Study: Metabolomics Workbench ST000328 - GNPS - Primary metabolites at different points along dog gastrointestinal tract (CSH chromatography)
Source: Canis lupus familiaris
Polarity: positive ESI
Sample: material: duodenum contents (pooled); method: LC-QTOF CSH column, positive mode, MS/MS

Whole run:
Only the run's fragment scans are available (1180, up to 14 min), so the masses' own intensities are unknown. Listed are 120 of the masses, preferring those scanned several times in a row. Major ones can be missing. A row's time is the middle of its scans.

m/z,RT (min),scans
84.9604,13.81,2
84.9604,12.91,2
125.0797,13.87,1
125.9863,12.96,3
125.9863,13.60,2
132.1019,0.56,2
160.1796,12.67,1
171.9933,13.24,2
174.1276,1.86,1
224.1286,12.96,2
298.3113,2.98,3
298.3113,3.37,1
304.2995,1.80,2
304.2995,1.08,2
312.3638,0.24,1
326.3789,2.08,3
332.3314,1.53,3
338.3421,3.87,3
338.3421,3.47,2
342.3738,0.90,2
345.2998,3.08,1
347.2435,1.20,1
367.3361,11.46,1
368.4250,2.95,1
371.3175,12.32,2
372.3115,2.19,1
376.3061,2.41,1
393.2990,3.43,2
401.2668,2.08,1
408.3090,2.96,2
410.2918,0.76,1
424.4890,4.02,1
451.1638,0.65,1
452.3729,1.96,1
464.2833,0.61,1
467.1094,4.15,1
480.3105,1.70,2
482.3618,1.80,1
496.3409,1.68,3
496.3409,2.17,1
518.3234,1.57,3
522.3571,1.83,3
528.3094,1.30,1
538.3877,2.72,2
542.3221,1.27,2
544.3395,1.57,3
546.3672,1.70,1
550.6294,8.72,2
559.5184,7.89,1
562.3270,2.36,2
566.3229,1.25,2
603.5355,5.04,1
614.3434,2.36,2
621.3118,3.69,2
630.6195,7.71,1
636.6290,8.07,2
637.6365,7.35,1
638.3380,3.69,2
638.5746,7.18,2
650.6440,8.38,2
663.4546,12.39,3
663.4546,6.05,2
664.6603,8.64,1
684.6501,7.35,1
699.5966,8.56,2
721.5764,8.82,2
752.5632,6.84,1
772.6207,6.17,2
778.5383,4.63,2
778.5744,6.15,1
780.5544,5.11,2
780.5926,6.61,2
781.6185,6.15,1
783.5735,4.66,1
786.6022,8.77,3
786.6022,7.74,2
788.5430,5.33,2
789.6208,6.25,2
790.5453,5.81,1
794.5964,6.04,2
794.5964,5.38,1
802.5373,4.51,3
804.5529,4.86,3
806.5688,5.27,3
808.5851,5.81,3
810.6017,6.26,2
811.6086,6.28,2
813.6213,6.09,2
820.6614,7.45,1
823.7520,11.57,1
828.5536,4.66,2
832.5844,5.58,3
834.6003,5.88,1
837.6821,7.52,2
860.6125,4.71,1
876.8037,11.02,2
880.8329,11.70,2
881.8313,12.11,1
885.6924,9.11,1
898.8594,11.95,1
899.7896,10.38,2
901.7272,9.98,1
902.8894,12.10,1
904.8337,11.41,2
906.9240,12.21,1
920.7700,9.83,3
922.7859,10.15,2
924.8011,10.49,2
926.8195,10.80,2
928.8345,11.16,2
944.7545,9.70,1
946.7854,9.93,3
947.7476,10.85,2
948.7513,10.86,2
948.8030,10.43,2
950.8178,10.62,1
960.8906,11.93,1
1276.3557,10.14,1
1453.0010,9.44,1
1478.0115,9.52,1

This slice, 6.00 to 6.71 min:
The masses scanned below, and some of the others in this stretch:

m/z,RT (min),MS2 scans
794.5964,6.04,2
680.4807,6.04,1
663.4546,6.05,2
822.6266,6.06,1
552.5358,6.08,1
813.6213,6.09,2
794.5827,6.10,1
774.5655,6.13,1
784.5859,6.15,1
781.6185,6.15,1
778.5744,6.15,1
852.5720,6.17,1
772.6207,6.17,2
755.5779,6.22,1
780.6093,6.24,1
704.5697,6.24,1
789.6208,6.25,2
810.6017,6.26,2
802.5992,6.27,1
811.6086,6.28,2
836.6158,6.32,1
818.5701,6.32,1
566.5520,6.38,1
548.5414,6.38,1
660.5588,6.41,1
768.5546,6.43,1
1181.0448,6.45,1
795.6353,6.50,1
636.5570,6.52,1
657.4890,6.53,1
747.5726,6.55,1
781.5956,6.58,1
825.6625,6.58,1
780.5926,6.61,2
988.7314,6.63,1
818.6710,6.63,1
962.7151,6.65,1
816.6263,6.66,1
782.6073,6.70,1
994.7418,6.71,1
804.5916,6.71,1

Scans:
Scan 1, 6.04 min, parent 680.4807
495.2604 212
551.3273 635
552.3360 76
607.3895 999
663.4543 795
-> [M+NH4]+ of C42H63O4P, probably Tris(2,4-di-tert-butylphenyl)phosphate, CC(C)(C)c1ccc(OP(=O)(Oc2ccc(C(C)(C)C)cc2C(C)(C)C)Oc2ccc(C(C)(C)C)cc2C(C)(C)C)c(C(C)(C)C)c1. Class: Organic phosphoric acids and derivatives.
Peaks: m/z 551.3273 C34H48O4P+; m/z 607.3895 C38H56O4P+ loss of C4H11N; m/z 663.4543 C42H64O4P+ loss of NH3
Ranked candidates for C42H63O4P [M+NH4]+: Tris(2,4-di-tert-butylphenyl)phosphate, CC(C)(C)c1ccc(OP(=O)(Oc2ccc(C(C)(C)C)cc2C(C)(C)C)Oc2ccc(C(C)(C)C)cc2C(C)(C)C)c(C(C)(C)C)c1, p=0.71; tris(3,5-ditert-butylphenyl) phosphate, CC(C)(C)c1cc(OP(=O)(Oc2cc(C(C)(C)C)cc(C(C)(C)C)c2)Oc2cc(C(C)(C)C)cc(C(C)(C)C)c2)cc(C(C)(C)C)c1, p=0.04; something else, p=0.25

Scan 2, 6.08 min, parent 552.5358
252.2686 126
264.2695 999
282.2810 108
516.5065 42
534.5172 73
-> Lipid: Cer 18:1;O2/17:0 (C35H69NO3, [M+H]+). Double-bond positions are not determined.
Peaks: m/z 252.2686 C17H34N+; m/z 264.2695 C18H34N+; m/z 282.2810 C18H36NO+

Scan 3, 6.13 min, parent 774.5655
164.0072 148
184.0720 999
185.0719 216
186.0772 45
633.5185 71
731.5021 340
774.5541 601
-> Best ion formula, uncertain: C42H81NO9P+. Class: Glycerophospholipids.

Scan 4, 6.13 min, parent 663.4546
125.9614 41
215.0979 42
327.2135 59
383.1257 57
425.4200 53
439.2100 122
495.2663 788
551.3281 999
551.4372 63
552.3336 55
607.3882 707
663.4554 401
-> Appears at about the same time as scan 1, and together they fit one molecule, C42H63O4P, as [M+NH4]+ there and [M+H]+ here. [M+H]+ of C42H63O4P, probably Tris(2,4-di-tert-butylphenyl)phosphate, CC(C)(C)c1ccc(OP(=O)(Oc2ccc(C(C)(C)C)cc2C(C)(C)C)Oc2ccc(C(C)(C)C)cc2C(C)(C)C)c(C(C)(C)C)c1.
Peaks: m/z 495.2663 C30H40O4P+; m/z 551.3281 C34H48O4P+; m/z 607.3882 C38H56O4P+ loss of C4H8; m/z 663.4554 C42H64O4P+ (precursor)
Ranked candidates for C42H63O4P [M+H]+: Tris(2,4-di-tert-butylphenyl)phosphate, CC(C)(C)c1ccc(OP(=O)(Oc2ccc(C(C)(C)C)cc2C(C)(C)C)Oc2ccc(C(C)(C)C)cc2C(C)(C)C)c(C(C)(C)C)c1, p=0.77; tris(3,5-ditert-butylphenyl) phosphate, CC(C)(C)c1cc(OP(=O)(Oc2cc(C(C)(C)C)cc(C(C)(C)C)c2)Oc2cc(C(C)(C)C)cc(C(C)(C)C)c2)cc(C(C)(C)C)c1, p=0.04; something else, p=0.19

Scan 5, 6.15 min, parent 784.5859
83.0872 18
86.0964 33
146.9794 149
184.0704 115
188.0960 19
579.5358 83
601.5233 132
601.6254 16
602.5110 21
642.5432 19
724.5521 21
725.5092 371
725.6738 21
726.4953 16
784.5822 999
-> Best ion formula, uncertain: C42H84NNaO8P+.
Peaks: m/z 86.0964 C5H12N+; m/z 601.6254 C40H82NaO+; m/z 602.5110 C36H69NNaO4+; m/z 725.5092 C39H75NaO8P+ loss of C3H9N; m/z 784.5822 C42H84NNaO8P+ (precursor)

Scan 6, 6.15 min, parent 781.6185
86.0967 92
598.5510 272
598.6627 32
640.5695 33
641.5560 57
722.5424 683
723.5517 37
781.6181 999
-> [M+Na]+ of SM 38:1;O2, C43H87N2O6P.
Peaks: m/z 86.0967 C5H12N+; m/z 640.5695 C42H74NO3+; m/z 722.5424 C40H78NNaO6P+ loss of C3H9N; m/z 781.6181 C43H87N2NaO6P+ (precursor)

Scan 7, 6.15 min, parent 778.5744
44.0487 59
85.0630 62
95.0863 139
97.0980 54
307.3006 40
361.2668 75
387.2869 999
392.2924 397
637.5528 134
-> Composition C45H81NO7P+; not identified further.

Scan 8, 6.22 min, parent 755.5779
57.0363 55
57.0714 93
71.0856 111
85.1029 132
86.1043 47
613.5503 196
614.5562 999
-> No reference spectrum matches. Formula: undetermined. Losses from the precursor: C2H8NO4P to 614.5562. Low-mass fragments fit 71.0856 C5H11+.

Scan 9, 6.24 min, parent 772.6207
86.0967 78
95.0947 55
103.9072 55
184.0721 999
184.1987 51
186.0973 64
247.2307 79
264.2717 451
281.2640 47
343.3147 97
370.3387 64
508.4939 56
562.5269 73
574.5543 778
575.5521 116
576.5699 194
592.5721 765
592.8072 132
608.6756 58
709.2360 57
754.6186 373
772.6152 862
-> [M+H]+ of PC O-36:2, C44H86NO7P (rule-based lipid annotation).
Peaks: m/z 86.0967 C5H12N+; m/z 574.5543 C38H72NO2+; m/z 576.5699 C38H74NO2+; m/z 772.6152 C44H87NO7P+ (precursor)

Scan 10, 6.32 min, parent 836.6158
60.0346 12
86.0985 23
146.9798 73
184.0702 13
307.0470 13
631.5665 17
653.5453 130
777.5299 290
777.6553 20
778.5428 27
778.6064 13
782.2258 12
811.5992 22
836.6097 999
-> Best ion formula, uncertain: C46H88NNaO8P+.

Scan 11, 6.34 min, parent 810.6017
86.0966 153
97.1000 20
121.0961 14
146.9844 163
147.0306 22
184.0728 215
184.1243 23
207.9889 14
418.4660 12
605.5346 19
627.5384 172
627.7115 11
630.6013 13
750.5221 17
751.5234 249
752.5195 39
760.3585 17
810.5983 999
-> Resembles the [M+Na]+ spectrum of PC 34:1 (m/z 782.5670); the precursor differs by +C2H4. (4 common, 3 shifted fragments) So [M+Na]+ of C44H86NO8P. The scaffold is a hypothesis.
Peaks: m/z 86.0966 C5H12N+; m/z 146.9844 C4H4O4P+; m/z 627.5384 C41H71O4+; m/z 751.5234 C41H77NaO8P+ loss of C3H9N; m/z 810.5983 C44H86NNaO8P+ (precursor)

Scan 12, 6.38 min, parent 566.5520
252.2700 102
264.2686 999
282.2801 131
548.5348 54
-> Lipid: Cer 18:1;O2/18:0 (C36H71NO3, [M+H]+).
Peaks: m/z 252.2700 C17H34N+; m/z 264.2686 C18H34N+; m/z 282.2801 C18H36NO+

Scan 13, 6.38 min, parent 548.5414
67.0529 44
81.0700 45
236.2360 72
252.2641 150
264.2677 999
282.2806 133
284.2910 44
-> Elutes with scan 12, and the two masses fit one molecule, C36H71NO3, as [M+H]+ there and [M+H-H2O]+ here. [M+H-H2O]+ of Cer 18:1;O2/18:0, C36H71NO3 (rule-based lipid annotation). Double-bond positions are not determined.
Peaks: m/z 81.0700 C6H9+; m/z 236.2360 C16H30N+; m/z 264.2677 C18H34N+; m/z 282.2806 C18H36NO+

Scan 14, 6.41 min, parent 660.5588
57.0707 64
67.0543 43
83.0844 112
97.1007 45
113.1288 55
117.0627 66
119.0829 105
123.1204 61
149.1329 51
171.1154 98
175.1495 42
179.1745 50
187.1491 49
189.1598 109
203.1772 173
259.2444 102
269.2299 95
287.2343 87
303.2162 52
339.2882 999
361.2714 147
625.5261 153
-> Best ion formula, uncertain: C41H74NO5+.
Peaks: m/z 57.0707 C4H9+; m/z 67.0543 C5H7+; m/z 97.1007 C7H13+; m/z 149.1329 C11H17+; m/z 187.1491 C14H19+; m/z 303.2162 C16H31O5+; m/z 339.2882 C21H39O3+

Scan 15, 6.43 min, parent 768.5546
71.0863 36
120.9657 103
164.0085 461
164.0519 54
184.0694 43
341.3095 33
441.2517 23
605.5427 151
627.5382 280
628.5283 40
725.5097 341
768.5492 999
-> Composition C41H80NNaO8P+; not identified further.
Peaks: m/z 71.0863 C5H11+; m/z 164.0085 C2H8NNaO4P+; m/z 725.5097 C39H75NaO8P+ loss of C2H5N; m/z 768.5492 C41H80NNaO8P+ (precursor)

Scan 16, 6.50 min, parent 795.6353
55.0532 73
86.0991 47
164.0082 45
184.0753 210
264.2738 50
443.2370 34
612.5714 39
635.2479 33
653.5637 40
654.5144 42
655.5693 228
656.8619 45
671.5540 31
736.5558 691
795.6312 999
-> Best ion formula, uncertain: C44H89N2NaO6P+.

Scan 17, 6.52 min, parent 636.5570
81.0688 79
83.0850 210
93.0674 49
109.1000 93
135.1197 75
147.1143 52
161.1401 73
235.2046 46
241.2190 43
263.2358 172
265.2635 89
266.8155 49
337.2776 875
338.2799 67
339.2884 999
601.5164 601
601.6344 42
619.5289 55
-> Composition C39H74NO5+; not identified further.
Peaks: m/z 83.0850 C6H11+; m/z 235.2046 C16H27O+; m/z 263.2358 C18H31O+; m/z 337.2776 C24H35N+•; m/z 339.2884 C21H39O3+; m/z 601.5164 C39H69O4+ loss of H2O + NH3; m/z 619.5289 C39H71O5+ loss of NH3

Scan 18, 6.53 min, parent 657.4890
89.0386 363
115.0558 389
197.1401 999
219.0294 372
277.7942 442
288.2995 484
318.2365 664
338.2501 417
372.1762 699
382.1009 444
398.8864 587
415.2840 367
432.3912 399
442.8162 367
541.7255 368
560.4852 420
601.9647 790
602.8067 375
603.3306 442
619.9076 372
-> Best ion formula, uncertain: C39H70KO5+. Another ion of the same compound would help confirm this. Much of the strong signal is not assigned to this ion.

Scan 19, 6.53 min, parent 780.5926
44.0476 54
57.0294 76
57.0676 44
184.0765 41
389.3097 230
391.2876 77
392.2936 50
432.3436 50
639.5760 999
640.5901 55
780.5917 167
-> Best ion formula, uncertain: C45H83NO7P+.

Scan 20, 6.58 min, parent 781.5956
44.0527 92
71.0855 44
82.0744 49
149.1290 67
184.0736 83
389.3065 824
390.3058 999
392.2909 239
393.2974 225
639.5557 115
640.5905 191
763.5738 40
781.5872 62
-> Best ion formula, uncertain: C45H83NO7P+. What was isolated is the M+1 isotope of that ion.

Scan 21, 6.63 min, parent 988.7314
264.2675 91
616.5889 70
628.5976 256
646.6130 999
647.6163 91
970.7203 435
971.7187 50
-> A weak lead: Hex2Cer 42:2;O3, C54H101NO14, [M+H]+.
Peaks: m/z 264.2675 C18H34N+; m/z 616.5889 C37H78NO5+; m/z 646.6130 C42H80NO3+; m/z 970.7203 C54H100NO13+ loss of H2O

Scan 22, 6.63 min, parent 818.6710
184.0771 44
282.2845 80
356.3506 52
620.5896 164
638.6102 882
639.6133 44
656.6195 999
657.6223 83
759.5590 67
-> Ion C46H92NO10+, likely [M+H]+ of C46H91NO10; structure open.
Peaks: m/z 356.3506 C22H46NO2+; m/z 620.5896 C44H76O+•; m/z 638.6102 C40H80NO4+; m/z 656.6195 C40H82NO5+

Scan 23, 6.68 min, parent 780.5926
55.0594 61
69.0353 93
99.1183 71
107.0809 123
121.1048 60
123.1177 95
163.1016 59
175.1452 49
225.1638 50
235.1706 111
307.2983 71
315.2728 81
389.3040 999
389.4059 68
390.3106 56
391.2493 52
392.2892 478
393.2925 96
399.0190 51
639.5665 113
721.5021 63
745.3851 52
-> Composition C45H83NO7P+; not identified further.
Peaks: m/z 123.1177 C9H15+; m/z 225.1638 C17H21+; m/z 235.1706 C15H23O2+; m/z 307.2983 C21H39O+; m/z 389.3040 C25H41O3+

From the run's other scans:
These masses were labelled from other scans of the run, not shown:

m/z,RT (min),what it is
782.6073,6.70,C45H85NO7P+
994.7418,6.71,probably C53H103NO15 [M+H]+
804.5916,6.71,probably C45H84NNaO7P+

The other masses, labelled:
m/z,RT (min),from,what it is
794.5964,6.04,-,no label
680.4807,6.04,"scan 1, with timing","probably [M+NH4]+ of the molecule that gives 663.4546 (likely Tris(2,4-di-tert-butylphenyl)phosphate), usually a lab contaminant"
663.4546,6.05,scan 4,"likely Tris(2,4-di-tert-butylphenyl)phosphate, C42H63O4P [M+H]+, usually a lab contaminant"
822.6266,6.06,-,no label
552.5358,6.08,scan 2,"Cer 18:1;O2/17:0, C35H69NO3 [M+H]+"
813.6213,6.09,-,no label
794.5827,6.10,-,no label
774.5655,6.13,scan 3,tentatively C42H81NO9P+
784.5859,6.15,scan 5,tentatively C42H84NNaO8P+
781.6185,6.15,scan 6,"SM 38:1;O2, C43H87N2O6P [M+Na]+"
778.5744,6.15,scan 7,probably C45H81NO7P+
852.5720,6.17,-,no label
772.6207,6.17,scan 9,"PC O-36:2, C44H86NO7P [M+H]+"
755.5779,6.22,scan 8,no label
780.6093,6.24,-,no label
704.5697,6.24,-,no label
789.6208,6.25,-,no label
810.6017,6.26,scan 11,probably C44H86NO8P [M+Na]+
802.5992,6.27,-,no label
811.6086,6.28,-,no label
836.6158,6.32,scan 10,tentatively C46H88NNaO8P+
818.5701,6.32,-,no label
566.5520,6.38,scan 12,"Cer 18:1;O2/18:0, C36H71NO3 [M+H]+"
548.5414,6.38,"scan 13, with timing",probably [M+H-H2O]+ of the molecule that gives 566.5520 (Cer 18:1;O2/18:0)
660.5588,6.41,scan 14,tentatively C41H74NO5+
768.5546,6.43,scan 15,C41H80NNaO8P+
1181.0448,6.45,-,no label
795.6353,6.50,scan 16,tentatively C44H89N2NaO6P+
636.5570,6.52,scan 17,C39H74NO5+
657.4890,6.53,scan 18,tentatively C39H70KO5+ (the spectrum may be mixed)
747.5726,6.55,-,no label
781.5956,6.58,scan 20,perhaps an isotope peak of C45H83NO7P+
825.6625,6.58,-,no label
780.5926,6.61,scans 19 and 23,tentatively C45H83NO7P+
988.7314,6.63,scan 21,"tentatively Hex2Cer 42:2;O3, C54H101NO14 [M+H]+"
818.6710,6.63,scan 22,probably C46H91NO10 [M+H]+
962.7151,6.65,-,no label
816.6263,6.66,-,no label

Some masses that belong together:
- At 6.05 min, 2 masses probably come from one molecule, likely Tris(2,4-di-tert-butylphenyl)phosphate (C42H63O4P), usually a lab contaminant: 663.4546 [M+H]+ and 680.4807 [M+NH4]+.
- At 6.38 min, 2 masses probably come from one molecule, Cer 18:1;O2/18:0 (C36H71NO3): 566.5520 [M+H]+ and 548.5414 [M+H-H2O]+.